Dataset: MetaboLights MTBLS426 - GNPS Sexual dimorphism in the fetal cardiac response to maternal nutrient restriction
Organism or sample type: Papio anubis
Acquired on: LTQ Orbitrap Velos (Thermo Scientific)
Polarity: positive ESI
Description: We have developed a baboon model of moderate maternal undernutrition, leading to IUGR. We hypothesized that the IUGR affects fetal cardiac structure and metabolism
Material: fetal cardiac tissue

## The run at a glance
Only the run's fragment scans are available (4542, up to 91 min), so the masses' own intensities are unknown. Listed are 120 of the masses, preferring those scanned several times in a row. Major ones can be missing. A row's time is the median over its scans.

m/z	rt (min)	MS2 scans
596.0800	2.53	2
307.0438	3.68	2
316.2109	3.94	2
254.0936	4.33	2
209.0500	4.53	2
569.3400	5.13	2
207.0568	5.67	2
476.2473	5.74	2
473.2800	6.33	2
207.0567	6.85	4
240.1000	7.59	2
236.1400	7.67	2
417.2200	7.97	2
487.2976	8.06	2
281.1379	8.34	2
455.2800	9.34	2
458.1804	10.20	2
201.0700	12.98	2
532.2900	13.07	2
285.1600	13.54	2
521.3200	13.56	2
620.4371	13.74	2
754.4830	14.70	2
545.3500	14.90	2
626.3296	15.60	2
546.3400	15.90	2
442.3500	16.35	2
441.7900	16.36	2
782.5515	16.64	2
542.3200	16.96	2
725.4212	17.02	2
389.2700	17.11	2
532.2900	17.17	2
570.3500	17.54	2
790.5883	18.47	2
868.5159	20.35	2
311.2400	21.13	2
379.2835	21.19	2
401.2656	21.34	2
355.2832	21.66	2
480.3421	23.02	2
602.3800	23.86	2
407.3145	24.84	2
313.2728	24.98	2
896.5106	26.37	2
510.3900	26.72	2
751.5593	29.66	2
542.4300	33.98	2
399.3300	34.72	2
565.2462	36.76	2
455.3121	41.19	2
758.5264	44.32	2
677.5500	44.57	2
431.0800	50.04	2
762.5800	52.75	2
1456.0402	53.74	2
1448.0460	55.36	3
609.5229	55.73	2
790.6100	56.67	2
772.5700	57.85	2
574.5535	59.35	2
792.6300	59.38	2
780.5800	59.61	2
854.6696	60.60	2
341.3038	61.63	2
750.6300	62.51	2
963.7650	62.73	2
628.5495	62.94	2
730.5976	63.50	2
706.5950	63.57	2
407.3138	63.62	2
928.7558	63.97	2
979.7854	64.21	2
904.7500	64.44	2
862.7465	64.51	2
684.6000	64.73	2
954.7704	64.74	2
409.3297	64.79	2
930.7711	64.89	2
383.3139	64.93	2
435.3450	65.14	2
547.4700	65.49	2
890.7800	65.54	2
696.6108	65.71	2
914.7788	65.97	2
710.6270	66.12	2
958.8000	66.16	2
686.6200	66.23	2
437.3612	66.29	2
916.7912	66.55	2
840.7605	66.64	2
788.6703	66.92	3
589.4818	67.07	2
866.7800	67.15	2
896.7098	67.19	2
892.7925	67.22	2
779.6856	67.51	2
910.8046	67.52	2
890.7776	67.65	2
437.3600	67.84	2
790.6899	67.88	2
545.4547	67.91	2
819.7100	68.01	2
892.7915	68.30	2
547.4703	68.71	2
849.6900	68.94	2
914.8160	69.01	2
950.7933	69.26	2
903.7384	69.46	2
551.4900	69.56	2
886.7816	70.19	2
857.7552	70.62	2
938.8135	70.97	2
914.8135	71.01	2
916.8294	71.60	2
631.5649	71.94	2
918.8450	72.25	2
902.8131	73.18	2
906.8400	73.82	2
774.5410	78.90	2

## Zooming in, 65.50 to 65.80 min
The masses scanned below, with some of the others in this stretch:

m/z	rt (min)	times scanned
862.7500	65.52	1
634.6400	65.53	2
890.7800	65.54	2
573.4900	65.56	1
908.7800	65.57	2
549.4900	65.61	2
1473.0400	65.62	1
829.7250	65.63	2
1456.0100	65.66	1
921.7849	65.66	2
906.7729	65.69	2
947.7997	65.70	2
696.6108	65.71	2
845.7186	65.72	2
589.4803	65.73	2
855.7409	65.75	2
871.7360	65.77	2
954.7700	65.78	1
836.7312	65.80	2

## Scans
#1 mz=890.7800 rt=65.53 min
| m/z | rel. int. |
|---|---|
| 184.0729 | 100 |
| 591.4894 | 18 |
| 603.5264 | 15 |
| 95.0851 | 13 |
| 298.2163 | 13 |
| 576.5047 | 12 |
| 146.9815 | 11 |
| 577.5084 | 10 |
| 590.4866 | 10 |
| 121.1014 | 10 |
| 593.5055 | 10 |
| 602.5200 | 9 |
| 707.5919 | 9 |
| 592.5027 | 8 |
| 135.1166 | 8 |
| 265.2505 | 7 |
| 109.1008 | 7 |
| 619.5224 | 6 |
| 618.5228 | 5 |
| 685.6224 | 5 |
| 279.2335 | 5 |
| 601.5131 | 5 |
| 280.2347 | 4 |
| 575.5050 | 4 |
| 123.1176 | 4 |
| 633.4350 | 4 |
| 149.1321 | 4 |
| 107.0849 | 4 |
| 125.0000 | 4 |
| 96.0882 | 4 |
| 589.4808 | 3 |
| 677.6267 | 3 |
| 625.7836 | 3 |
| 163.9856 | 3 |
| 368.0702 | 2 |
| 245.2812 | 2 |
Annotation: Fragments with one fitting formula: 135.1166 C10H15+, 121.1014 C9H13+, 109.1008 C8H13+, 95.0851 C7H11+. No formula scored well. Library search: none.

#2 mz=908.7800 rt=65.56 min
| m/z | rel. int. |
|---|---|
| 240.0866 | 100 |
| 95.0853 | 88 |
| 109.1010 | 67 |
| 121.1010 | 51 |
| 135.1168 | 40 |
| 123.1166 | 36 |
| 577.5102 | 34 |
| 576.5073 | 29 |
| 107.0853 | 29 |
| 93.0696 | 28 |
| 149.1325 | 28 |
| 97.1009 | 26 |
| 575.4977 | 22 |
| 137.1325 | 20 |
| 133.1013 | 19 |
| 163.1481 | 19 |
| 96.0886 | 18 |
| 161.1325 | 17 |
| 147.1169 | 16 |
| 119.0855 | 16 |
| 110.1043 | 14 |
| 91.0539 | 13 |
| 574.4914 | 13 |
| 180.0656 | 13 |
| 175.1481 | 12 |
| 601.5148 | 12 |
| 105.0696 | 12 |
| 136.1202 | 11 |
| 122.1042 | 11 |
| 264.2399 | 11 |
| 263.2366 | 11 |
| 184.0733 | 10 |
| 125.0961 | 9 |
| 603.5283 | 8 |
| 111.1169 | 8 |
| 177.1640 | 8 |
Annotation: Fragments with one fitting formula: 163.1481 C12H19+, 161.1325 C12H17+, 149.1325 C11H17+, 147.1169 C11H15+, 137.1325 C10H17+, 135.1168 C10H15+, 133.1013 C10H13+, 125.0961 C8H13O+, 123.1166 C9H15+, 121.1010 C9H13+, 119.0855 C9H11+, 111.1169 C8H15+, 109.1010 C8H13+, 107.0853 C8H11+, 105.0696 C8H9+, 97.1009 C7H13+, 95.0853 C7H11+, 93.0696 C7H9+, 91.0539 C7H7+. No formula scored well. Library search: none.

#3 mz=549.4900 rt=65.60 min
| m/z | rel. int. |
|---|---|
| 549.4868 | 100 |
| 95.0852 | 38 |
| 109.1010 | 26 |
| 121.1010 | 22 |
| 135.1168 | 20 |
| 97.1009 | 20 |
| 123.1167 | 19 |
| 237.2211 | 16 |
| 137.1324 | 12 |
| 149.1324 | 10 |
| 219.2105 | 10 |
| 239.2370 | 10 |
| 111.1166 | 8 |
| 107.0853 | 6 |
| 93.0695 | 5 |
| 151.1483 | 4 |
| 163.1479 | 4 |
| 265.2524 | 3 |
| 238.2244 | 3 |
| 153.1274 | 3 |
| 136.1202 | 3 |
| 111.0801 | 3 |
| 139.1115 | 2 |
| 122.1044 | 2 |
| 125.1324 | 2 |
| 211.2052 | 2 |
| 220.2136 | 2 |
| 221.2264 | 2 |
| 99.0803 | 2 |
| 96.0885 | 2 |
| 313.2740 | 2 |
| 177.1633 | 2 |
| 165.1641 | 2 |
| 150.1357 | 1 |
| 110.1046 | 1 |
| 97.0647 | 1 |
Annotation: Likely formula C35H66O5 ([M+H-H2O]+, ion C35H65O4+). Confidence 0.92. Class: Glycerolipids.
Peak assignments:
m/z 549.4868 C35H65O4+ precursor
m/z 313.2740 C19H37O3+
m/z 265.2524 C18H33O+
m/z 239.2370 C16H31O+
m/z 237.2211 C16H29O+
m/z 221.2264 C16H29+
m/z 219.2105 C16H27+
m/z 211.2052 C14H27O+
m/z 177.1633 C13H21+
m/z 163.1479 C12H19+
m/z 153.1274 C10H17O+
m/z 151.1483 C11H19+
m/z 149.1324 C11H17+
m/z 139.1115 C9H15O+
m/z 137.1324 C10H17+
m/z 135.1168 C10H15+
m/z 125.1324 C9H17+
m/z 123.1167 C9H15+
m/z 121.1010 C9H13+
m/z 111.1166 C8H15+
m/z 111.0801 C7H11O+
m/z 109.1010 C8H13+
m/z 107.0853 C8H11+
m/z 99.0803 C6H11O+
m/z 97.1009 C7H13+
m/z 95.0852 C7H11+
m/z 93.0695 C7H9+

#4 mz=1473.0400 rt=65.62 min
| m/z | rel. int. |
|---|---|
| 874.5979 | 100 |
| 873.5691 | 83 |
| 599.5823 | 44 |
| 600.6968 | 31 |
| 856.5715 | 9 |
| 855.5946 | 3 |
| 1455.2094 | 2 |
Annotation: Ion formula probably C81H152NO17P2+. Another ion of the same compound would help confirm this. Some main peaks are unassigned, so the spectrum may be mixed.

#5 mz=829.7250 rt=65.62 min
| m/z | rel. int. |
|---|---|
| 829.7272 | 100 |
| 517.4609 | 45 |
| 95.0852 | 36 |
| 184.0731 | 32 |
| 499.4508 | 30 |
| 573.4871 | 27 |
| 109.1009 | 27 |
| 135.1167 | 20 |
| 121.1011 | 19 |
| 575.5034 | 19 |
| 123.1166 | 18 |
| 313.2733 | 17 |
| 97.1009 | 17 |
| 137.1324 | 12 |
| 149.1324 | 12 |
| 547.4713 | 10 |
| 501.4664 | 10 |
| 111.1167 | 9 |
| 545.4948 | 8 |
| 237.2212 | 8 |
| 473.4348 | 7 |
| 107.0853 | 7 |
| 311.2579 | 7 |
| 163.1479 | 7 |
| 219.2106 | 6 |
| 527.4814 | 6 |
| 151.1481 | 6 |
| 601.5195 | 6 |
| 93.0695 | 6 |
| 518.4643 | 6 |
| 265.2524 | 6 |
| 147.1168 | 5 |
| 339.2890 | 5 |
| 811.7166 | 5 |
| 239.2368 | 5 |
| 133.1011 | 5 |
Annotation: Losses from the precursor: H2O to 811.7166. Fragments with one fitting formula: 163.1479 C12H19+, 151.1481 C11H19+, 149.1324 C11H17+, 147.1168 C11H15+, 137.1324 C10H17+, 135.1167 C10H15+, 133.1011 C10H13+, 123.1166 C9H15+, 121.1011 C9H13+, 111.1167 C8H15+, 109.1009 C8H13+, 107.0853 C8H11+, 97.1009 C7H13+, 95.0852 C7H11+, 93.0695 C7H9+. No formula scored well. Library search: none.

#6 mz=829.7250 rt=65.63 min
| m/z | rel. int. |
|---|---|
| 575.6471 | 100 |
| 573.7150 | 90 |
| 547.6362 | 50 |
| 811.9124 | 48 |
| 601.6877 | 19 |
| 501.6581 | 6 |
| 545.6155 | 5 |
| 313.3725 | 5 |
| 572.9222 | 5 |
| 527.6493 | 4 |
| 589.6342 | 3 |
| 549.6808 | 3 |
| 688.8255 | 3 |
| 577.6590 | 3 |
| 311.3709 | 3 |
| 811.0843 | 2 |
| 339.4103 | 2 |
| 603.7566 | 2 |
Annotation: Ion formula probably C53H97O6+.

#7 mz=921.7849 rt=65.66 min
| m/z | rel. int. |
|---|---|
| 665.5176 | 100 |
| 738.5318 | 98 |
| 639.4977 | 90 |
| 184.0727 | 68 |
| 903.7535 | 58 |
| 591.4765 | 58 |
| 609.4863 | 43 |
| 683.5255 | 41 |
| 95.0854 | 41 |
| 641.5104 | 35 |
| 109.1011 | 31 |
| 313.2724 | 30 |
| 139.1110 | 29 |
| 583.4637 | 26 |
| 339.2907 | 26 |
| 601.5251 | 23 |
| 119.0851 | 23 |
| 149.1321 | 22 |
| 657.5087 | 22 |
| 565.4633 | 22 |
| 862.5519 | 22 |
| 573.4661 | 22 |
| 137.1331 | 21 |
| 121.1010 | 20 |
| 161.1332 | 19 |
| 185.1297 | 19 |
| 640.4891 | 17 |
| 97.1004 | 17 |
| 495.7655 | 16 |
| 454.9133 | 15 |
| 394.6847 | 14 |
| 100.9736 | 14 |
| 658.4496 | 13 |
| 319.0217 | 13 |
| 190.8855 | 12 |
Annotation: Fragments with one fitting formula: 149.1321 C11H17+, 137.1331 C10H17+, 121.1010 C9H13+, 119.0851 C9H11+, 109.1011 C8H13+, 97.1004 C7H13+, 95.0854 C7H11+. No formula scored well. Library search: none.

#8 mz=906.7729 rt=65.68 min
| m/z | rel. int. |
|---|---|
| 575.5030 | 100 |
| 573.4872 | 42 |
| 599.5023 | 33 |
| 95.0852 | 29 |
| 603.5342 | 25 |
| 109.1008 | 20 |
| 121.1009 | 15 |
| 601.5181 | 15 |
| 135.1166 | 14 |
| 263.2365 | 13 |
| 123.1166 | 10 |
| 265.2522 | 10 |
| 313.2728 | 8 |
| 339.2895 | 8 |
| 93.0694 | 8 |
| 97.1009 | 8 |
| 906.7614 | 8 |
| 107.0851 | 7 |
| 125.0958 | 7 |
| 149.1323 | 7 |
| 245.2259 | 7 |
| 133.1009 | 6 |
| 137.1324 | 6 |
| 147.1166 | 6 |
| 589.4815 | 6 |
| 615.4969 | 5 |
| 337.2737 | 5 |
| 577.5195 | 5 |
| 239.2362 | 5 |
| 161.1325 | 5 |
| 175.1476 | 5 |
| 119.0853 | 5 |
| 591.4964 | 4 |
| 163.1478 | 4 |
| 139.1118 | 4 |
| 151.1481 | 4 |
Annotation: Ion formula probably C55H104NO8+. Confidence 0.54.
Peak assignments:
m/z 603.5342 C39H71O4+
m/z 601.5181 C39H69O4+
m/z 591.4964 C37H67O5+
m/z 589.4815 C37H65O5+
m/z 577.5195 C37H69O4+
m/z 575.5030 C37H67O4+
m/z 573.4872 C37H65O4+
m/z 339.2895 C21H39O3+
m/z 337.2737 C21H37O3+
m/z 313.2728 C19H37O3+
m/z 265.2522 C18H33O+
m/z 263.2365 C18H31O+
m/z 245.2259 C18H29+
m/z 239.2362 C16H31O+
m/z 175.1476 C13H19+
m/z 163.1478 C12H19+
m/z 161.1325 C12H17+
m/z 151.1481 C11H19+
m/z 149.1323 C11H17+
m/z 147.1166 C11H15+
m/z 139.1118 C9H15O+
m/z 137.1324 C10H17+
m/z 135.1166 C10H15+
m/z 133.1009 C10H13+
m/z 125.0958 C8H13O+
m/z 123.1166 C9H15+
m/z 121.1009 C9H13+
m/z 119.0853 C9H11+
m/z 109.1008 C8H13+
m/z 107.0851 C8H11+
m/z 97.1009 C7H13+
m/z 95.0852 C7H11+
m/z 93.0694 C7H9+

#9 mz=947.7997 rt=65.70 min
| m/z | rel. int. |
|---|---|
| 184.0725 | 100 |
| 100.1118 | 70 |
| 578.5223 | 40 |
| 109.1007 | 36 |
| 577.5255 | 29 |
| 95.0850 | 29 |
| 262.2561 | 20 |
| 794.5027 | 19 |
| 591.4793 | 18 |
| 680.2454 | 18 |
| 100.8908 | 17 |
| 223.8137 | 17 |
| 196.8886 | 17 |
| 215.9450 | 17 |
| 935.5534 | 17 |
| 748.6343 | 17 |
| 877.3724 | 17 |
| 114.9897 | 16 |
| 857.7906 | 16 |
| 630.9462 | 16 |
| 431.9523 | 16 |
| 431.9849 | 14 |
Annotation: Fragments with one fitting formula: 109.1007 C8H13+, 100.1118 C6H14N+, 95.0850 C7H11+. No formula scored well. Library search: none.

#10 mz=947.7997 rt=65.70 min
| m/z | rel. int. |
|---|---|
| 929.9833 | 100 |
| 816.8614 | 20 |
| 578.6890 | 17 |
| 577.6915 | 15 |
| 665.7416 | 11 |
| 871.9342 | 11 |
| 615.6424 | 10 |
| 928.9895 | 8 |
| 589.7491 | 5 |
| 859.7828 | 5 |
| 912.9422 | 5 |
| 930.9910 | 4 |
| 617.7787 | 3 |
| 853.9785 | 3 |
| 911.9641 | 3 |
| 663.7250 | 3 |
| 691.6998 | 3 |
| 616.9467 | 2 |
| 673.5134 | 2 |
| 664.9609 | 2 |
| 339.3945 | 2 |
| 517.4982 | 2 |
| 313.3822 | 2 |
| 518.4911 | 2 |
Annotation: Ion formula probably C57H107N2O8+. Another ion of the same compound would help confirm this. Some main peaks are unassigned, so the spectrum may be mixed.

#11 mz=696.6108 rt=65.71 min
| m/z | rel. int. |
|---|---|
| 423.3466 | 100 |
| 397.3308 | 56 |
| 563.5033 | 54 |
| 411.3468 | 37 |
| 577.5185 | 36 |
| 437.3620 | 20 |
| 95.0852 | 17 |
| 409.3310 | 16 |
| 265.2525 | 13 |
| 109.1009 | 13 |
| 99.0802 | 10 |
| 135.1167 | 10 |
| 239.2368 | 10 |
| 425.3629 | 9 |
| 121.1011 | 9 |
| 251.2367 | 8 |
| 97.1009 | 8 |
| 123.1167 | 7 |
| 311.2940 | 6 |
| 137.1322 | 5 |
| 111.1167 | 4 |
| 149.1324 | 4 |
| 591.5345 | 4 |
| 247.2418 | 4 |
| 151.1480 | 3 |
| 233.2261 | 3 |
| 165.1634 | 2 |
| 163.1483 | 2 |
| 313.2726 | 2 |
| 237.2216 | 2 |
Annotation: Lipid: TG 39:1 (C42H78O6, [M+NH4]+).
Peak assignments:
m/z 591.5345 C38H71O4+ loss of C4H11NO2
m/z 577.5185 C37H69O4+ loss of C5H13NO2
m/z 563.5033 C36H67O4+ loss of C6H15NO2
m/z 437.3620 C27H49O4+
m/z 425.3629 C26H49O4+
m/z 423.3466 C26H47O4+
m/z 411.3468 C25H47O4+
m/z 409.3310 C25H45O4+
m/z 397.3308 C24H45O4+
m/z 311.2940 C20H39O2+
m/z 265.2525 C18H33O+
m/z 251.2367 C17H31O+
m/z 239.2368 C16H31O+
m/z 149.1324 C11H17+
m/z 137.1322 C10H17+
m/z 135.1167 C10H15+
m/z 123.1167 C9H15+
m/z 121.1011 C9H13+
m/z 111.1167 C8H15+
m/z 109.1009 C8H13+
m/z 99.0802 C6H11O+
m/z 97.1009 C7H13+
m/z 95.0852 C7H11+

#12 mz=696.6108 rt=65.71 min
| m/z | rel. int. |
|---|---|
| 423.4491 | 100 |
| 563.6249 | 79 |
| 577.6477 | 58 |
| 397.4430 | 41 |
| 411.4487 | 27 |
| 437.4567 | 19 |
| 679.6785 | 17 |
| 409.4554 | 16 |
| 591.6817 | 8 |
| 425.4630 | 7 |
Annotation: The ion is C42H82NO6+. A better scan would help confirm this.

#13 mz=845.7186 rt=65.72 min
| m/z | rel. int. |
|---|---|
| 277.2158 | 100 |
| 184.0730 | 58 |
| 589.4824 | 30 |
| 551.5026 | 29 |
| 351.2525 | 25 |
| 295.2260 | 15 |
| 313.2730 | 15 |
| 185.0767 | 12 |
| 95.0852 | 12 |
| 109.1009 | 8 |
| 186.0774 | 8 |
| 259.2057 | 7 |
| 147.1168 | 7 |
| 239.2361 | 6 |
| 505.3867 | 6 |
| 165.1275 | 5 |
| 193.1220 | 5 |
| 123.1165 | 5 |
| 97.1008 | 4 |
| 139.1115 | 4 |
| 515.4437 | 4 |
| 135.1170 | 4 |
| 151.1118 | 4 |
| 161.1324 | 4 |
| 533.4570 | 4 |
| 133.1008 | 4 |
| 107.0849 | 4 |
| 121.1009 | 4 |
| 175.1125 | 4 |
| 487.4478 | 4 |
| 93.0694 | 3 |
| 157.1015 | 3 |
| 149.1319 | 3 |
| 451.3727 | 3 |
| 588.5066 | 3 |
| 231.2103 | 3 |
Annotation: Fragments with one fitting formula: 165.1275 C11H17O+, 147.1168 C11H15+, 109.1009 C8H13+, 95.0852 C7H11+. No formula scored well. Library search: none.

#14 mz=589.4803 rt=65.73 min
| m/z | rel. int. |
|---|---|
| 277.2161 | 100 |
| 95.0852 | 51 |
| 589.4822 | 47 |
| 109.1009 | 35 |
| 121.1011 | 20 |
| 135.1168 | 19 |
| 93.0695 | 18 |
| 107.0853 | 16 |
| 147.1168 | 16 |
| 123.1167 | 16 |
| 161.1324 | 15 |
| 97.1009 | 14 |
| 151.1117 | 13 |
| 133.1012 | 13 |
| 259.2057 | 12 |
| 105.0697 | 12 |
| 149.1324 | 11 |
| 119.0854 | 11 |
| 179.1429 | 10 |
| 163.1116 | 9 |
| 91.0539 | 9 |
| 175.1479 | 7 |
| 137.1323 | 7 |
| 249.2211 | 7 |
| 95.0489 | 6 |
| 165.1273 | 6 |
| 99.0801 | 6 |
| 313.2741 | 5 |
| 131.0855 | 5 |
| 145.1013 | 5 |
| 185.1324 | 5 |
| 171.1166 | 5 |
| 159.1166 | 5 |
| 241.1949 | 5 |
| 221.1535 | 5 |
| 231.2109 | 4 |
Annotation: Ion formula probably C37H65O5+.
Peak assignments:
m/z 589.4822 C37H65O5+ precursor
m/z 313.2741 C19H37O3+
m/z 277.2161 C18H29O2+
m/z 259.2057 C18H27O+
m/z 249.2211 C17H29O+
m/z 241.1949 C18H25+
m/z 231.2109 C17H27+
m/z 221.1535 C14H21O2+
m/z 185.1324 C14H17+
m/z 179.1429 C12H19O+
m/z 175.1479 C13H19+
m/z 171.1166 C13H15+
m/z 165.1273 C11H17O+
m/z 163.1116 C11H15O+
m/z 161.1324 C12H17+
m/z 159.1166 C12H15+
m/z 151.1117 C10H15O+
m/z 149.1324 C11H17+
m/z 147.1168 C11H15+
m/z 145.1013 C11H13+
m/z 137.1323 C10H17+
m/z 135.1168 C10H15+
m/z 133.1012 C10H13+
m/z 131.0855 C10H11+
m/z 123.1167 C9H15+
m/z 121.1011 C9H13+
m/z 119.0854 C9H11+
m/z 109.1009 C8H13+
m/z 107.0853 C8H11+
m/z 105.0697 C8H9+
m/z 99.0801 C6H11O+
m/z 97.1009 C7H13+
m/z 95.0852 C7H11+
m/z 95.0489 C6H7O+
m/z 93.0695 C7H9+
m/z 91.0539 C7H7+

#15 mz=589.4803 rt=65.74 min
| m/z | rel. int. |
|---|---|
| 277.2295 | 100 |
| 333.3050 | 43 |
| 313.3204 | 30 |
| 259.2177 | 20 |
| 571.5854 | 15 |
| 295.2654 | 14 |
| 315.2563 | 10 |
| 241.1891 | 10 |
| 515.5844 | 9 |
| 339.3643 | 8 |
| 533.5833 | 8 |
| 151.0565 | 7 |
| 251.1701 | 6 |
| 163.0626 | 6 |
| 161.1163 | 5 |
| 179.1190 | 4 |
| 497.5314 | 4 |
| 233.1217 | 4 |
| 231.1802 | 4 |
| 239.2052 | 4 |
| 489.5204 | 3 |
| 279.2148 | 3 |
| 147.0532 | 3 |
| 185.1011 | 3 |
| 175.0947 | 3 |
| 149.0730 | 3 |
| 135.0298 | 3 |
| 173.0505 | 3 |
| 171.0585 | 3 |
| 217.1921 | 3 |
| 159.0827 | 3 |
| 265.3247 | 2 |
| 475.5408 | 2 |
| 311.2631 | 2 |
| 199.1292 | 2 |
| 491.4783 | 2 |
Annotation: The ion is C37H65O5+. A better scan would help confirm this. Some main peaks are unassigned, so the spectrum may be mixed.

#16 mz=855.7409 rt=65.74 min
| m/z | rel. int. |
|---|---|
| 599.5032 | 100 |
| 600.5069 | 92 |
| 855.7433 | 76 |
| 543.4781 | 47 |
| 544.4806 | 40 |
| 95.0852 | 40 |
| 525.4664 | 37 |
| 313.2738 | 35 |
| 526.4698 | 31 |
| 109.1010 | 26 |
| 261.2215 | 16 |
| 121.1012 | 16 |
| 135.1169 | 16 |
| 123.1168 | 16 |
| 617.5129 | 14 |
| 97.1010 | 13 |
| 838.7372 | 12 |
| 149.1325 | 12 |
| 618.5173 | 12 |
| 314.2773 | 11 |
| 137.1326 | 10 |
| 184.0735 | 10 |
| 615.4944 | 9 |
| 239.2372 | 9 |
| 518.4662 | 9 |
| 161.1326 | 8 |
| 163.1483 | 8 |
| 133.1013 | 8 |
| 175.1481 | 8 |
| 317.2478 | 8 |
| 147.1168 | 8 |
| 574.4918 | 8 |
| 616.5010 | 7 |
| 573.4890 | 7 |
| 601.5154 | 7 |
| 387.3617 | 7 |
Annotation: Likely formula C55H98O6 ([M+H]+, ion C55H99O6+). Confidence 0.90.
Peak assignments:
m/z 855.7433 C55H99O6+ precursor
m/z 838.7372 C55H98O5+•
m/z 617.5129 C39H69O5+
m/z 615.4944 C39H67O5+
m/z 601.5154 C39H69O4+
m/z 599.5032 C39H67O4+
m/z 573.4890 C37H65O4+
m/z 543.4781 C36H63O3+
m/z 525.4664 C36H61O2+
m/z 387.3617 C27H47O+
m/z 317.2478 C21H33O2+
m/z 313.2738 C19H37O3+
m/z 261.2215 C18H29O+
m/z 239.2372 C16H31O+
m/z 175.1481 C13H19+
m/z 163.1483 C12H19+
m/z 161.1326 C12H17+
m/z 149.1325 C11H17+
m/z 147.1168 C11H15+
m/z 137.1326 C10H17+
m/z 135.1169 C10H15+
m/z 133.1013 C10H13+
m/z 123.1168 C9H15+
m/z 121.1012 C9H13+
m/z 109.1010 C8H13+
m/z 97.1010 C7H13+
m/z 95.0852 C7H11+

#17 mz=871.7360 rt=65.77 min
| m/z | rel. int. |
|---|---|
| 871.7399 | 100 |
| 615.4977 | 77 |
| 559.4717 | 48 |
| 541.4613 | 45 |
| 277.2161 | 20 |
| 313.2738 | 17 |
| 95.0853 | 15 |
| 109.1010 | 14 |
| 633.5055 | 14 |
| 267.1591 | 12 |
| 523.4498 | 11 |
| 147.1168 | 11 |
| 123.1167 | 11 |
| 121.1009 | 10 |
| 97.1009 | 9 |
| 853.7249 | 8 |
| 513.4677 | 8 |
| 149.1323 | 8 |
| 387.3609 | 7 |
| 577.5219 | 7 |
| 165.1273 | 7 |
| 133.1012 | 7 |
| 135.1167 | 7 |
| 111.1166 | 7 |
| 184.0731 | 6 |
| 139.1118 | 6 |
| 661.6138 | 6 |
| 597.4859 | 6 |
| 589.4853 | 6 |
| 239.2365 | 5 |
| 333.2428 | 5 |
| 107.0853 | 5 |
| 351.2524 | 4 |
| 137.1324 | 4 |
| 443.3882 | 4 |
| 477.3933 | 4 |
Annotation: Ion formula probably C55H99O7+.
Peak assignments:
m/z 871.7399 C55H99O7+ precursor
m/z 853.7249 C55H97O6+ loss of H2O
m/z 661.6138 C43H81O4+
m/z 633.5055 C39H69O6+
m/z 615.4977 C39H67O5+
m/z 597.4859 C39H65O4+
m/z 589.4853 C37H65O5+
m/z 559.4717 C36H63O4+
m/z 541.4613 C36H61O3+
m/z 523.4498 C36H59O2+
m/z 513.4677 C35H61O2+
m/z 477.3933 C30H53O4+
m/z 443.3882 C30H51O2+
m/z 387.3609 C27H47O+
m/z 351.2524 C21H35O4+
m/z 333.2428 C21H33O3+
m/z 313.2738 C19H37O3+
m/z 277.2161 C18H29O2+
m/z 267.1591 C15H23O4+
m/z 239.2365 C16H31O+
m/z 165.1273 C11H17O+
m/z 149.1323 C11H17+
m/z 147.1168 C11H15+
m/z 139.1118 C9H15O+
m/z 137.1324 C10H17+
m/z 135.1167 C10H15+
m/z 133.1012 C10H13+
m/z 123.1167 C9H15+
m/z 121.1009 C9H13+
m/z 111.1166 C8H15+
m/z 109.1010 C8H13+
m/z 107.0853 C8H11+
m/z 97.1009 C7H13+
m/z 95.0853 C7H11+

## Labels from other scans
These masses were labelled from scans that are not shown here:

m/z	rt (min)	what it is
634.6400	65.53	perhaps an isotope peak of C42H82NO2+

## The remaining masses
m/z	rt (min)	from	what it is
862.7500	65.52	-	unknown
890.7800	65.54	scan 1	unknown
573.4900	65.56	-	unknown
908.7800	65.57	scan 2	unknown
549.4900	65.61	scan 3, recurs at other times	probably C35H66O5 [M+H-H2O]+ (perhaps background, or a peak's tail)
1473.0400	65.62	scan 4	tentatively C81H152NO17P2+ (the spectrum may be mixed)
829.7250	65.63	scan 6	tentatively C53H97O6+
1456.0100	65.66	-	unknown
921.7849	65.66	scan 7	unknown
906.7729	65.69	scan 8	tentatively C55H104NO8+
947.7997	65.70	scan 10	tentatively C57H107N2O8+ (the spectrum may be mixed)
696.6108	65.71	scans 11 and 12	TG 39:1, C42H78O6 [M+NH4]+
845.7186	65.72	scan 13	unknown
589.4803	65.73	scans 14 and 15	tentatively C37H65O5+
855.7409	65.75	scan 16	probably C55H98O6 [M+H]+
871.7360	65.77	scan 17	tentatively C55H99O7+
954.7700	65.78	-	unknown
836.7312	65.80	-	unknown